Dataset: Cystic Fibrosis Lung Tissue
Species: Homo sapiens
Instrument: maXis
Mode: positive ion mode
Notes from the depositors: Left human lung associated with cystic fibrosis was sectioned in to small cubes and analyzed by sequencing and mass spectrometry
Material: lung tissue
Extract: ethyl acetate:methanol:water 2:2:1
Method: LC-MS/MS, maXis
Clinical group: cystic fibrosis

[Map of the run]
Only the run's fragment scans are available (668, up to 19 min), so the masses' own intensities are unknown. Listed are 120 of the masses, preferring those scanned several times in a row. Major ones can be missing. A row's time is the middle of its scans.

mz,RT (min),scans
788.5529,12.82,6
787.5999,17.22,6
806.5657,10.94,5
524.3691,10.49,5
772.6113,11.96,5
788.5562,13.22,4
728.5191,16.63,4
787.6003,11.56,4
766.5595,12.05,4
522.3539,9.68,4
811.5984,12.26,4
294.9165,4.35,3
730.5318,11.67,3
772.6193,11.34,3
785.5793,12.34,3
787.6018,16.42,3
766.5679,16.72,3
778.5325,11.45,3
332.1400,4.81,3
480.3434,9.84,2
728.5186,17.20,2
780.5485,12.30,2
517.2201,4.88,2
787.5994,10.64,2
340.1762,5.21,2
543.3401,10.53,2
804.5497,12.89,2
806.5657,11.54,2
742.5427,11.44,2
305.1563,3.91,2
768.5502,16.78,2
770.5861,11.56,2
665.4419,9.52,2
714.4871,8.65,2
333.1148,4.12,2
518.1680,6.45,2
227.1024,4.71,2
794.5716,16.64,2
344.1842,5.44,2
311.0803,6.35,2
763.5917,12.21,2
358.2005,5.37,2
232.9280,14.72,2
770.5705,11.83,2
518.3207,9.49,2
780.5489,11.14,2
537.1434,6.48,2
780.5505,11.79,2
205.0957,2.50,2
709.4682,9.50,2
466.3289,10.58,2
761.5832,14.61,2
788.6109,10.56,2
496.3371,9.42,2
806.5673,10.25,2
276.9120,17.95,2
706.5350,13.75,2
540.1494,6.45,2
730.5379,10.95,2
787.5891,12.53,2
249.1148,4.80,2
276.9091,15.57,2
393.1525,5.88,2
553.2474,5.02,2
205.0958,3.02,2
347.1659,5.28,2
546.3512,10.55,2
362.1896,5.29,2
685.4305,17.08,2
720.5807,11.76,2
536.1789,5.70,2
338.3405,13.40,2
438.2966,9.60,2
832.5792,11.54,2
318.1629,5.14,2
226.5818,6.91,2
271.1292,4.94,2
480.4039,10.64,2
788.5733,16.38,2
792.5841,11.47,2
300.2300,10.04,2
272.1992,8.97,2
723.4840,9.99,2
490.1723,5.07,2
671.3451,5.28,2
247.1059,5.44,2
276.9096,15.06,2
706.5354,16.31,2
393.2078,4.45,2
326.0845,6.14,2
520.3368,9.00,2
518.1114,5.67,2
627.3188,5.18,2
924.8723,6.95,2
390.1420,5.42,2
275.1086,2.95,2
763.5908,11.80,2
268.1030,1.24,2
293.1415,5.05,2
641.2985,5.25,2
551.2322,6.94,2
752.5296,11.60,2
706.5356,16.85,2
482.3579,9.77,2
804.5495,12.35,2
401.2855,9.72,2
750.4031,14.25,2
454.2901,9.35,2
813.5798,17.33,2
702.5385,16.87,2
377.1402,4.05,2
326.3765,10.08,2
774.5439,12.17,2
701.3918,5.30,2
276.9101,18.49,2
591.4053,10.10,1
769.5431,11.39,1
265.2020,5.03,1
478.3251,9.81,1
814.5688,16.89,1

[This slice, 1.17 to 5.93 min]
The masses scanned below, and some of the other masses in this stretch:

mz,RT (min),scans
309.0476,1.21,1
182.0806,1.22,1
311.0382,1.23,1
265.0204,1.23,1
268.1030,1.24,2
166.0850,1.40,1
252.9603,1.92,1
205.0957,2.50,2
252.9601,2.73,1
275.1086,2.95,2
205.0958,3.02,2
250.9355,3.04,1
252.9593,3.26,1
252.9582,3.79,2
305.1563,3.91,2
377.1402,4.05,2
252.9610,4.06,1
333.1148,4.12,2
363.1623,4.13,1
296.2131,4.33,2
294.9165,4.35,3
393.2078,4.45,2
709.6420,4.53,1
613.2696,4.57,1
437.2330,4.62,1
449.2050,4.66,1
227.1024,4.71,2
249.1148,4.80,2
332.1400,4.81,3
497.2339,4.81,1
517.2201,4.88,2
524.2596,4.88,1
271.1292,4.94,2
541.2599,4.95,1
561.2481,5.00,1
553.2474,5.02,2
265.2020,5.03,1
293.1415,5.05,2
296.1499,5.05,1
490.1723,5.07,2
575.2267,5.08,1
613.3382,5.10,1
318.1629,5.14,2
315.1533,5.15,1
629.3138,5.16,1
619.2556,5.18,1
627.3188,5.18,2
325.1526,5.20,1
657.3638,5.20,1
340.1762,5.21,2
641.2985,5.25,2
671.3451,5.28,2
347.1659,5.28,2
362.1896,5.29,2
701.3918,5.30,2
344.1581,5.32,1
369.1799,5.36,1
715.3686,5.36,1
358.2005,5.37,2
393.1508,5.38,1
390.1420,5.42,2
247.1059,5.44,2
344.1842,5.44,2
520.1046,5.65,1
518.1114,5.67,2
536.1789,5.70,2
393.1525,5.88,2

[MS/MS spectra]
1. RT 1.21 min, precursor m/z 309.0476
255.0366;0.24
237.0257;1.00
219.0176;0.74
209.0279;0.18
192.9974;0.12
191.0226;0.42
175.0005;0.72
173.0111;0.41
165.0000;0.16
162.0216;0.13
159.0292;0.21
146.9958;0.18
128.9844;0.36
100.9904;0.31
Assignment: Neutral losses: C6H10O5 to 146.9958, C6H12O6 to 128.9844. Tentative formulas, best first: C9H14N2O8P+ 0.27.

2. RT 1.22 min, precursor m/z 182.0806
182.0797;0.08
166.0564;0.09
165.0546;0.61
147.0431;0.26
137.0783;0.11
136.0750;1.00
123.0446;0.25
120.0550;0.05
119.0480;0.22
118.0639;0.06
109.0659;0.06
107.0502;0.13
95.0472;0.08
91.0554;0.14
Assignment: The ion is C9H12NO3+. Class: Carboxylic acids and derivatives.
Fragment ions:
118.0639 C8H8N+ (CH2O2 + H2O lost)
119.0480 C8H7O+ (CH5NO2 lost)
123.0446 C7H7O2+ (C2H5NO lost)
136.0750 C8H10NO+ (CH2O2 lost)
147.0431 C9H7O2+ (H2O + NH3 lost)
165.0546 C9H9O3+ (NH3 lost)
182.0797 precursor

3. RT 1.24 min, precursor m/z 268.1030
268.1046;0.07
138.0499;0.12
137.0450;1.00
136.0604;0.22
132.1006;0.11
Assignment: Ion C10H14N5O4+, likely [M+H]+ of C10H13N5O4; structure open.
Fragment ions:
137.0450 C5H5N4O+
268.1046 precursor

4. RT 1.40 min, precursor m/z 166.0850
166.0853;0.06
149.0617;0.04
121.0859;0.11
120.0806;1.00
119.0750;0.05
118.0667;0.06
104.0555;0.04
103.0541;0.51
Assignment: Neutral losses: CH2O2 to 120.0806. Tentative formulas, best first: C9H12NO2+ 0.78. If right, neutral C9H11NO2, [M+H]+. If C9H12NO2+: fragments: 120.0806 C8H10N+, 103.0541 C8H7+. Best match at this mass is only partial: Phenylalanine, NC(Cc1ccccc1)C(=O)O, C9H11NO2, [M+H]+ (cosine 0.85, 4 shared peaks).

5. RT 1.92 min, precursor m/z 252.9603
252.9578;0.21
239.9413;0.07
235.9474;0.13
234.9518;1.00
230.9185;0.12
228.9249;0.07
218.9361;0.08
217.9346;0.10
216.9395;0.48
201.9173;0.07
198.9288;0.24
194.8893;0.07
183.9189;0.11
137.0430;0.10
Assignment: Likely inorganic or metal-containing ion.

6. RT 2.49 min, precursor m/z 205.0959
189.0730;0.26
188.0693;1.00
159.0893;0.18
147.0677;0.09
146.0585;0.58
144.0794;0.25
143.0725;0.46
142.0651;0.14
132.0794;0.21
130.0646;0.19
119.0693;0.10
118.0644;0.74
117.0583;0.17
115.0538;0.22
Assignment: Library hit: Tryptophan; C11H12N2O2; [M+H]+; NC(Cc1c[nH]c2ccccc12)C(=O)O.
Fragment ions:
115.0538 C9H7+ (C2H6N2O2 lost)
118.0644 C8H8N+ (C3H5NO2 lost)
130.0646 C9H8N+ indolylmethyl (quinolinium)
132.0794 C9H10N+ (C2H3NO2 lost)
142.0651 C10H8N+ (CH5NO2 lost)
143.0725 C10H9N+•
144.0794 C10H10N+ (CH3NO2 lost)
146.0585 C9H8NO+ (C2H5NO lost)
188.0693 C11H10NO2+ (NH3 lost)

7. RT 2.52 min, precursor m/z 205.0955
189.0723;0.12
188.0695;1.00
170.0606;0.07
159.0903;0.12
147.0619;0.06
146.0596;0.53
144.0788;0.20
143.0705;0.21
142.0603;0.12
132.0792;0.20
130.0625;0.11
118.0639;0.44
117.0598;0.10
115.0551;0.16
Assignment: Best ion formula, uncertain: C11H13N2O2+. The call may need more than this one scan.
Ranked candidates for C11H12N2O2 [M+H]+:
Tryptophan, NC(Cc1c[nH]c2ccccc12)C(=O)O: 0.49
other: 0.51
Fragment ions:
115.0551 C9H7+ (C2H6N2O2 lost)
118.0639 C8H8N+ (C3H5NO2 lost)
146.0596 C9H8NO+ (C2H5NO lost)
159.0903 C10H11N2+ (CH2O2 lost)
170.0606 C11H8NO+ (H2O + NH3 lost)
188.0695 C11H10NO2+ (NH3 lost)

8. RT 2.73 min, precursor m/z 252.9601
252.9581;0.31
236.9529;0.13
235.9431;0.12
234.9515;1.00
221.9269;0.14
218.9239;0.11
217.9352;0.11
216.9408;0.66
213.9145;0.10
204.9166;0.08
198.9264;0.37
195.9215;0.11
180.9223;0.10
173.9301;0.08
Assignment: Likely inorganic or metal-containing ion.

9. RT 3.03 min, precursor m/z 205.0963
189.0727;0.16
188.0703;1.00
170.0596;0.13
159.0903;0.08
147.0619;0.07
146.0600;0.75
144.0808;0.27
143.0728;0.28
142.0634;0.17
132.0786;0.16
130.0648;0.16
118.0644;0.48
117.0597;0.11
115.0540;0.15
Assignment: Ion C11H13N2O2+, likely [M+H]+ of C11H12N2O2; structure open.
Fragment ions:
115.0540 C9H7+ (C2H6N2O2 lost)
118.0644 C8H8N+ (C3H5NO2 lost)
130.0648 C9H8N+ (C2H5NO2 lost)
143.0728 C10H9N+•
144.0808 C10H10N+ (CH3NO2 lost)
146.0600 C9H8NO+ (C2H5NO lost)
159.0903 C10H11N2+ (CH2O2 lost)
170.0596 C11H8NO+ (H2O + NH3 lost)
188.0703 C11H10NO2+ (NH3 lost)

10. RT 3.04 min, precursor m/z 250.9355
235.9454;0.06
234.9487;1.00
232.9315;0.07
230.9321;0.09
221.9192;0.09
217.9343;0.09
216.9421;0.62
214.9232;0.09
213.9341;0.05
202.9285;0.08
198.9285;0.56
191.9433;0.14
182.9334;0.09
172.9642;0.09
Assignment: Likely inorganic or metal-containing ion.

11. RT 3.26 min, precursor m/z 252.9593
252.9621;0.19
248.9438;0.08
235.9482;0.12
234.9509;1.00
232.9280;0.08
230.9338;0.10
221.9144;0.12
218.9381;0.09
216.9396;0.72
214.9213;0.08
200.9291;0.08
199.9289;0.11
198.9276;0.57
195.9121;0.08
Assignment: Likely inorganic or metal-containing ion.

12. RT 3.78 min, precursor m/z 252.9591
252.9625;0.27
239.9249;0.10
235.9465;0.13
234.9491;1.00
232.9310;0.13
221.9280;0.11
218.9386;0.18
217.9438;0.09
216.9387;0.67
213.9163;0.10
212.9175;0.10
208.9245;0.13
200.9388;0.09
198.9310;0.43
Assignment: Likely inorganic or metal-containing ion.

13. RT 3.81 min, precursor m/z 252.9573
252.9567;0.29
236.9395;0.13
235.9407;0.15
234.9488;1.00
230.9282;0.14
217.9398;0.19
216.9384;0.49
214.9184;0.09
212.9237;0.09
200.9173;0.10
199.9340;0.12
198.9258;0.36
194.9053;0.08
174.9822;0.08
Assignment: Neutral losses: 3 H2O to 198.9258. Tentative formulas, best first: C7H7Cl2N2O2S+ 0.13.

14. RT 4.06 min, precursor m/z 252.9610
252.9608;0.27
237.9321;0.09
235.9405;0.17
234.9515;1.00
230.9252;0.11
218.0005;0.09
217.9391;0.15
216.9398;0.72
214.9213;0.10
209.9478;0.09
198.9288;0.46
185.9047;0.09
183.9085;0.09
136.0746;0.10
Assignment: Likely inorganic or metal-containing ion.

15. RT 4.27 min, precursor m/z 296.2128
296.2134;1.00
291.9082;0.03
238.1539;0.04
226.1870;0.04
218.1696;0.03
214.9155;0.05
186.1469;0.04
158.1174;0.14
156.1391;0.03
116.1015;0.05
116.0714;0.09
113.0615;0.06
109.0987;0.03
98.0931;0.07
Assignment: Unassigned.

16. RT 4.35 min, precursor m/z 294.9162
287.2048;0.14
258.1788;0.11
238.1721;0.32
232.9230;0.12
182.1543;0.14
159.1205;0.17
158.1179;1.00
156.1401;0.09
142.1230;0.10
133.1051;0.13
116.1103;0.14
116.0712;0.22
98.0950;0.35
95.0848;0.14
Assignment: Unassigned.

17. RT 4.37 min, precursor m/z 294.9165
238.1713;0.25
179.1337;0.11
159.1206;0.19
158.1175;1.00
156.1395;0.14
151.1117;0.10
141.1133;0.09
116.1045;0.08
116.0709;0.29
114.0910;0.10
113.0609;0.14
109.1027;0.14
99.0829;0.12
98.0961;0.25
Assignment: No annotation.

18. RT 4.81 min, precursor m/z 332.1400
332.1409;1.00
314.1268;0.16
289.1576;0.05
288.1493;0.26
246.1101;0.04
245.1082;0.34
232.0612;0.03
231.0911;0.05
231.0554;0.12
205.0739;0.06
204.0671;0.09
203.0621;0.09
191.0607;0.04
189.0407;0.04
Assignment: Ion C17H19FN3O3+, likely [M+H]+ of C17H18FN3O3; structure open. Class: Quinolines and derivatives.
Fragment ions:
189.0407 C10H7NO3+•
191.0607 C10H8FN2O+
203.0621 C11H8FN2O+
204.0671 C14H8N2+•
205.0739 C11H11NO3+•
231.0554 C12H8FN2O2+
288.1493 C16H19FN3O+ (CO2 lost)
332.1409 precursor

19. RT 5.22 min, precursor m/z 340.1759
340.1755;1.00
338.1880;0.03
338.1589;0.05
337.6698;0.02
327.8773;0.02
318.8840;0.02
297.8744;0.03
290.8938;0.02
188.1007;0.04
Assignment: Best ion formula, uncertain: C18H22N5O2+.

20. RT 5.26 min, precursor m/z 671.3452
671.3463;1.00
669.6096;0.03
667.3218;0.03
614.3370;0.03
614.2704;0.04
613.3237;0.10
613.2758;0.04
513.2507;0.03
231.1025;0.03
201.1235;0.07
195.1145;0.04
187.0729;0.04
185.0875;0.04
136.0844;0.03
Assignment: Tentative formulas, best first: C41H48N2NaO5+ 0.28.

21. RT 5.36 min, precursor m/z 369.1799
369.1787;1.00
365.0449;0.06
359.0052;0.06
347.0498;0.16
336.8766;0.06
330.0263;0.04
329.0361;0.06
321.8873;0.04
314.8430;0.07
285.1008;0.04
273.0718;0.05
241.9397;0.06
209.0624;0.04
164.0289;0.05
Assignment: Best ion formula, uncertain: C21H25N2O4+.

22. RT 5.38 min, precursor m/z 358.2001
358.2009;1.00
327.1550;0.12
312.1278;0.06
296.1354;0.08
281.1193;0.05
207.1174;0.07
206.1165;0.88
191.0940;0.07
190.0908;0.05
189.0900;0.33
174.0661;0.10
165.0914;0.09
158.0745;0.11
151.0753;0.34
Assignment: Tentative: Laudanosine (C21H27NO4, [M+H]+), COc1ccc(CC2c3cc(OC)c(OC)cc3CCN2C)cc1OC, or a close isomer. Belongs to Isoquinolines and derivatives.
Fragment ions:
151.0753 C9H11O2+
165.0914 C10H13O2+
174.0661 C11H10O2+•
189.0900 C12H13O2+
206.1165 C12H16NO2+
358.2009 precursor

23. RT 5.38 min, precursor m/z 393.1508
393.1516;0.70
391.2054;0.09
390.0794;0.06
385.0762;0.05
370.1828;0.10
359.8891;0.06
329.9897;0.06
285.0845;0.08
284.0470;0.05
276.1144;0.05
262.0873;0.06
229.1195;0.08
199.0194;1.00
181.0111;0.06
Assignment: Best ion formula, uncertain: C18H26NaO8+.
Ranked candidates for C18H26O8 [M+Na]+:
CC(C)c1cc(OC2OC(C(=O)O)C(O)C(O)C2O)cc(C(C)C)c1O: 0.29
other: 0.71
Fragment ions:
181.0111 C6H6NaO5+
199.0194 C6H8NaO6+
229.1195 C13H18NaO2+
393.1516 precursor

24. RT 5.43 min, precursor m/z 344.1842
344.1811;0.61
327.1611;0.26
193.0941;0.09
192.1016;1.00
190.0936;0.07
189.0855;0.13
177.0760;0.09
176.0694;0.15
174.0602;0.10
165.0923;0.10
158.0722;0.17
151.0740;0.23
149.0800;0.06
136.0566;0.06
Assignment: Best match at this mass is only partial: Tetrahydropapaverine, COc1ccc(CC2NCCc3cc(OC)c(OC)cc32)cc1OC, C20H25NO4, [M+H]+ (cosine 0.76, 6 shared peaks).

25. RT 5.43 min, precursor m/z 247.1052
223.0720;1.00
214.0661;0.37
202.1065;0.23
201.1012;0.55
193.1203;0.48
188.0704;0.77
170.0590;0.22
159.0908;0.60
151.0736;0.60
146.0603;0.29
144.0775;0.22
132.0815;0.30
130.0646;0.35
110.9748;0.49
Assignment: [M+H]+ of C13H14N2O3; best candidate, uncertain: N-Acetyltryptophan, CC(=O)NC(Cc1c[nH]c2ccccc12)C(=O)O.

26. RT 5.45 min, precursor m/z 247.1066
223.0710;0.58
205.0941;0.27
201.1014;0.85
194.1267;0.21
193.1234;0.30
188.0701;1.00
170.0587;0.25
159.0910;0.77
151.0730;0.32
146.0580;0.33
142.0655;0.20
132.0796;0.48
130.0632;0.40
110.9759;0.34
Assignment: [M+H]+ of C13H14N2O3; best candidate, uncertain: N-Acetyltryptophan, CC(=O)NC(Cc1c[nH]c2ccccc12)C(=O)O. Class: Carboxylic acids and derivatives.
Ranked candidates for C13H14N2O3 [M+H]+:
N-Acetyltryptophan, CC(=O)NC(Cc1c[nH]c2ccccc12)C(=O)O: 0.51
other: 0.49
Fragment ions:
132.0796 C9H10N+
142.0655 C10H8N+
159.0910 C10H11N2+ (C3H4O3 lost)
170.0587 C11H8NO+ (C2H7NO2 lost)
188.0701 C11H10NO2+ (C2H5NO lost)
201.1014 C12H13N2O+ (CH2O2 lost)

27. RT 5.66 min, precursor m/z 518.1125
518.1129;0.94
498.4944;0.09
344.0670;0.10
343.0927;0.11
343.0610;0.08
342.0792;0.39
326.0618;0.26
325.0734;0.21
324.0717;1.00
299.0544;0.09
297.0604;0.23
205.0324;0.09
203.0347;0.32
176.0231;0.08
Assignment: The ion is C24H22ClFN3O7+. Class: Benzodiazepines.
Fragment ions:
342.0792 C18H14ClFN3O+
518.1129 precursor

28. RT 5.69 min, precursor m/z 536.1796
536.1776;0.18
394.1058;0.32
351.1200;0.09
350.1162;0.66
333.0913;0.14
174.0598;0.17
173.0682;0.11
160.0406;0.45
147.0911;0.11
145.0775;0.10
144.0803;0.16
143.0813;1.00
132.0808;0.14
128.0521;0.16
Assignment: Tentatively CCN1CCN(C(=O)NC(C(=O)NC(C(=O)O)C2NC(C(=O)O)C(C)(C)S2)c2ccccc2)C(=O)C1=O or a related isomer (C23H29N5O8S, [M+H]+). Class: Carboxylic acids and derivatives.
Fragment ions:
128.0521 C6H10NS+
132.0808 C9H10N+
143.0813 C6H11N2O2+
144.0803 C10H10N+
147.0911 C9H11N2+
350.1162 C16H20N3O4S+
394.1058 C17H20N3O6S+
536.1776 precursor

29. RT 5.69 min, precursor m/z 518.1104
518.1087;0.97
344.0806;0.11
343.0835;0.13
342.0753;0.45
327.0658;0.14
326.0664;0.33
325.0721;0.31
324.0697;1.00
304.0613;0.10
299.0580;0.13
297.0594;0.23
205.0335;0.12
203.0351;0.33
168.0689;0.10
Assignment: Tentatively 1-hydroxymidazolam beta-glucuronide, O=C(O)C1OC(OCc2ncc3n2-c2ccc(Cl)cc2C(c2ccccc2F)=NC3)C(O)C(O)C1O or a related isomer (C24H21ClFN3O7, [M+H]+).
Fragment ions:
168.0689 C5H12ClFN3+
205.0335 C7H9O7+
297.0594 C17H11ClFN2+
324.0697 C18H12ClFN3+
518.1087 precursor

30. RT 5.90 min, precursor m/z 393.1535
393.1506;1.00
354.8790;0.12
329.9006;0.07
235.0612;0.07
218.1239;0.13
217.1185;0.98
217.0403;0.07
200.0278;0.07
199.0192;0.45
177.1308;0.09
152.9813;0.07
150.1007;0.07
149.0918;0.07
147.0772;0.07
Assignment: Best ion formula, uncertain: C18H26NaO8+. This scan alone may not settle the call.
Fragment ions:
147.0772 C8H12NaO+
217.1185 C12H18NaO2+
235.0612 C12H11O5+
393.1506 precursor

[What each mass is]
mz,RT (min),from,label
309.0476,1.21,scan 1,unassigned
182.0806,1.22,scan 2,C9H12NO3+
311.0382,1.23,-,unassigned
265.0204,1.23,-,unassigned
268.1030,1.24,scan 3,probably C10H13N5O4 [M+H]+
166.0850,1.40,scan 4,unassigned
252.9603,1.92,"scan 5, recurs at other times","probably an inorganic or metal-containing ion (perhaps background, or a peak's tail)"
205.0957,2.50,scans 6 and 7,"putatively Tryptophan, C11H12N2O2 [M+H]+"
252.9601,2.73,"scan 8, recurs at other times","probably an inorganic or metal-containing ion (perhaps background, or a peak's tail)"
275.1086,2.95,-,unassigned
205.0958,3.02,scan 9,probably C11H12N2O2 [M+H]+
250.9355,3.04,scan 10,probably an inorganic or metal-containing ion
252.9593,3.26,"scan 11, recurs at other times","probably an inorganic or metal-containing ion (perhaps background, or a peak's tail)"
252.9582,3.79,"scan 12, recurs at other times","probably an inorganic or metal-containing ion (perhaps background, or a peak's tail)"
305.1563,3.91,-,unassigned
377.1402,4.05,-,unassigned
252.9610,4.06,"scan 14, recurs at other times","probably an inorganic or metal-containing ion (perhaps background, or a peak's tail)"
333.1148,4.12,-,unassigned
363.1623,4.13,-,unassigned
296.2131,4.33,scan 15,unassigned
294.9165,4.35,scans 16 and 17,unassigned
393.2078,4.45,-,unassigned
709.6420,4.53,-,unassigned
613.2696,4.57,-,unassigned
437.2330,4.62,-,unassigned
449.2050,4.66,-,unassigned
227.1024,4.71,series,"probably a PEG-type polymer or detergent, in a series 44.026 Da apart in neutral mass"
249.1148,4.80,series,"probably a PEG-type polymer or detergent, in a series 44.026 Da apart in neutral mass"
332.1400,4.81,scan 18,probably C17H18FN3O3 [M+H]+
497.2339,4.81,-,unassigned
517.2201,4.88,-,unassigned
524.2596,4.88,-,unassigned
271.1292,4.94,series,"probably a PEG-type polymer or detergent, in a series 44.026 Da apart in neutral mass"
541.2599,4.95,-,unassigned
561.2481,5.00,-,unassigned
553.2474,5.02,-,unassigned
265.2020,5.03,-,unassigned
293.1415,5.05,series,"probably a PEG-type polymer or detergent, in a series 44.026 Da apart in neutral mass"
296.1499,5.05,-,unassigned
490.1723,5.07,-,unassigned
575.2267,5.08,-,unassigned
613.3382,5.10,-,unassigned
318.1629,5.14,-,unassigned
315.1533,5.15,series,"probably a PEG-type polymer or detergent, in a series 44.026 Da apart in neutral mass"
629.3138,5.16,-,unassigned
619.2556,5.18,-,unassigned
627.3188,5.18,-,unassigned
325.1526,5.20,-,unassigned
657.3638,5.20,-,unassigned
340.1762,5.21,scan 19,tentatively C18H22N5O2+
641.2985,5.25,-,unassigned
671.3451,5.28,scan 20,unassigned
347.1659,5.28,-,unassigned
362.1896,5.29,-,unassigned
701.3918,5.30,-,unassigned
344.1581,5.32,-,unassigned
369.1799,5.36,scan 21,tentatively C21H25N2O4+
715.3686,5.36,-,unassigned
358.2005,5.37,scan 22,"tentatively Laudanosine or an isomer, C21H27NO4 [M+H]+"
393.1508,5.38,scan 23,tentatively C18H26NaO8+
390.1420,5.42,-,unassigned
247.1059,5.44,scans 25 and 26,"tentatively N-Acetyltryptophan, C13H14N2O3 [M+H]+"
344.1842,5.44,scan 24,unassigned
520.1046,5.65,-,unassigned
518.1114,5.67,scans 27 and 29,"tentatively 1-hydroxymidazolam beta-glucuronide or an isomer, C24H21ClFN3O7 [M+H]+"
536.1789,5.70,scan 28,"tentatively CCN1CCN(C(=O)NC(C(=O)NC(C(=O)O)C2NC(C(=O)O)C(C)(C)S2)c2ccccc2)C(=O)C1=O or an isomer, C23H29N5O8S [M+H]+"
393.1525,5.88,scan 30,tentatively C18H26NaO8+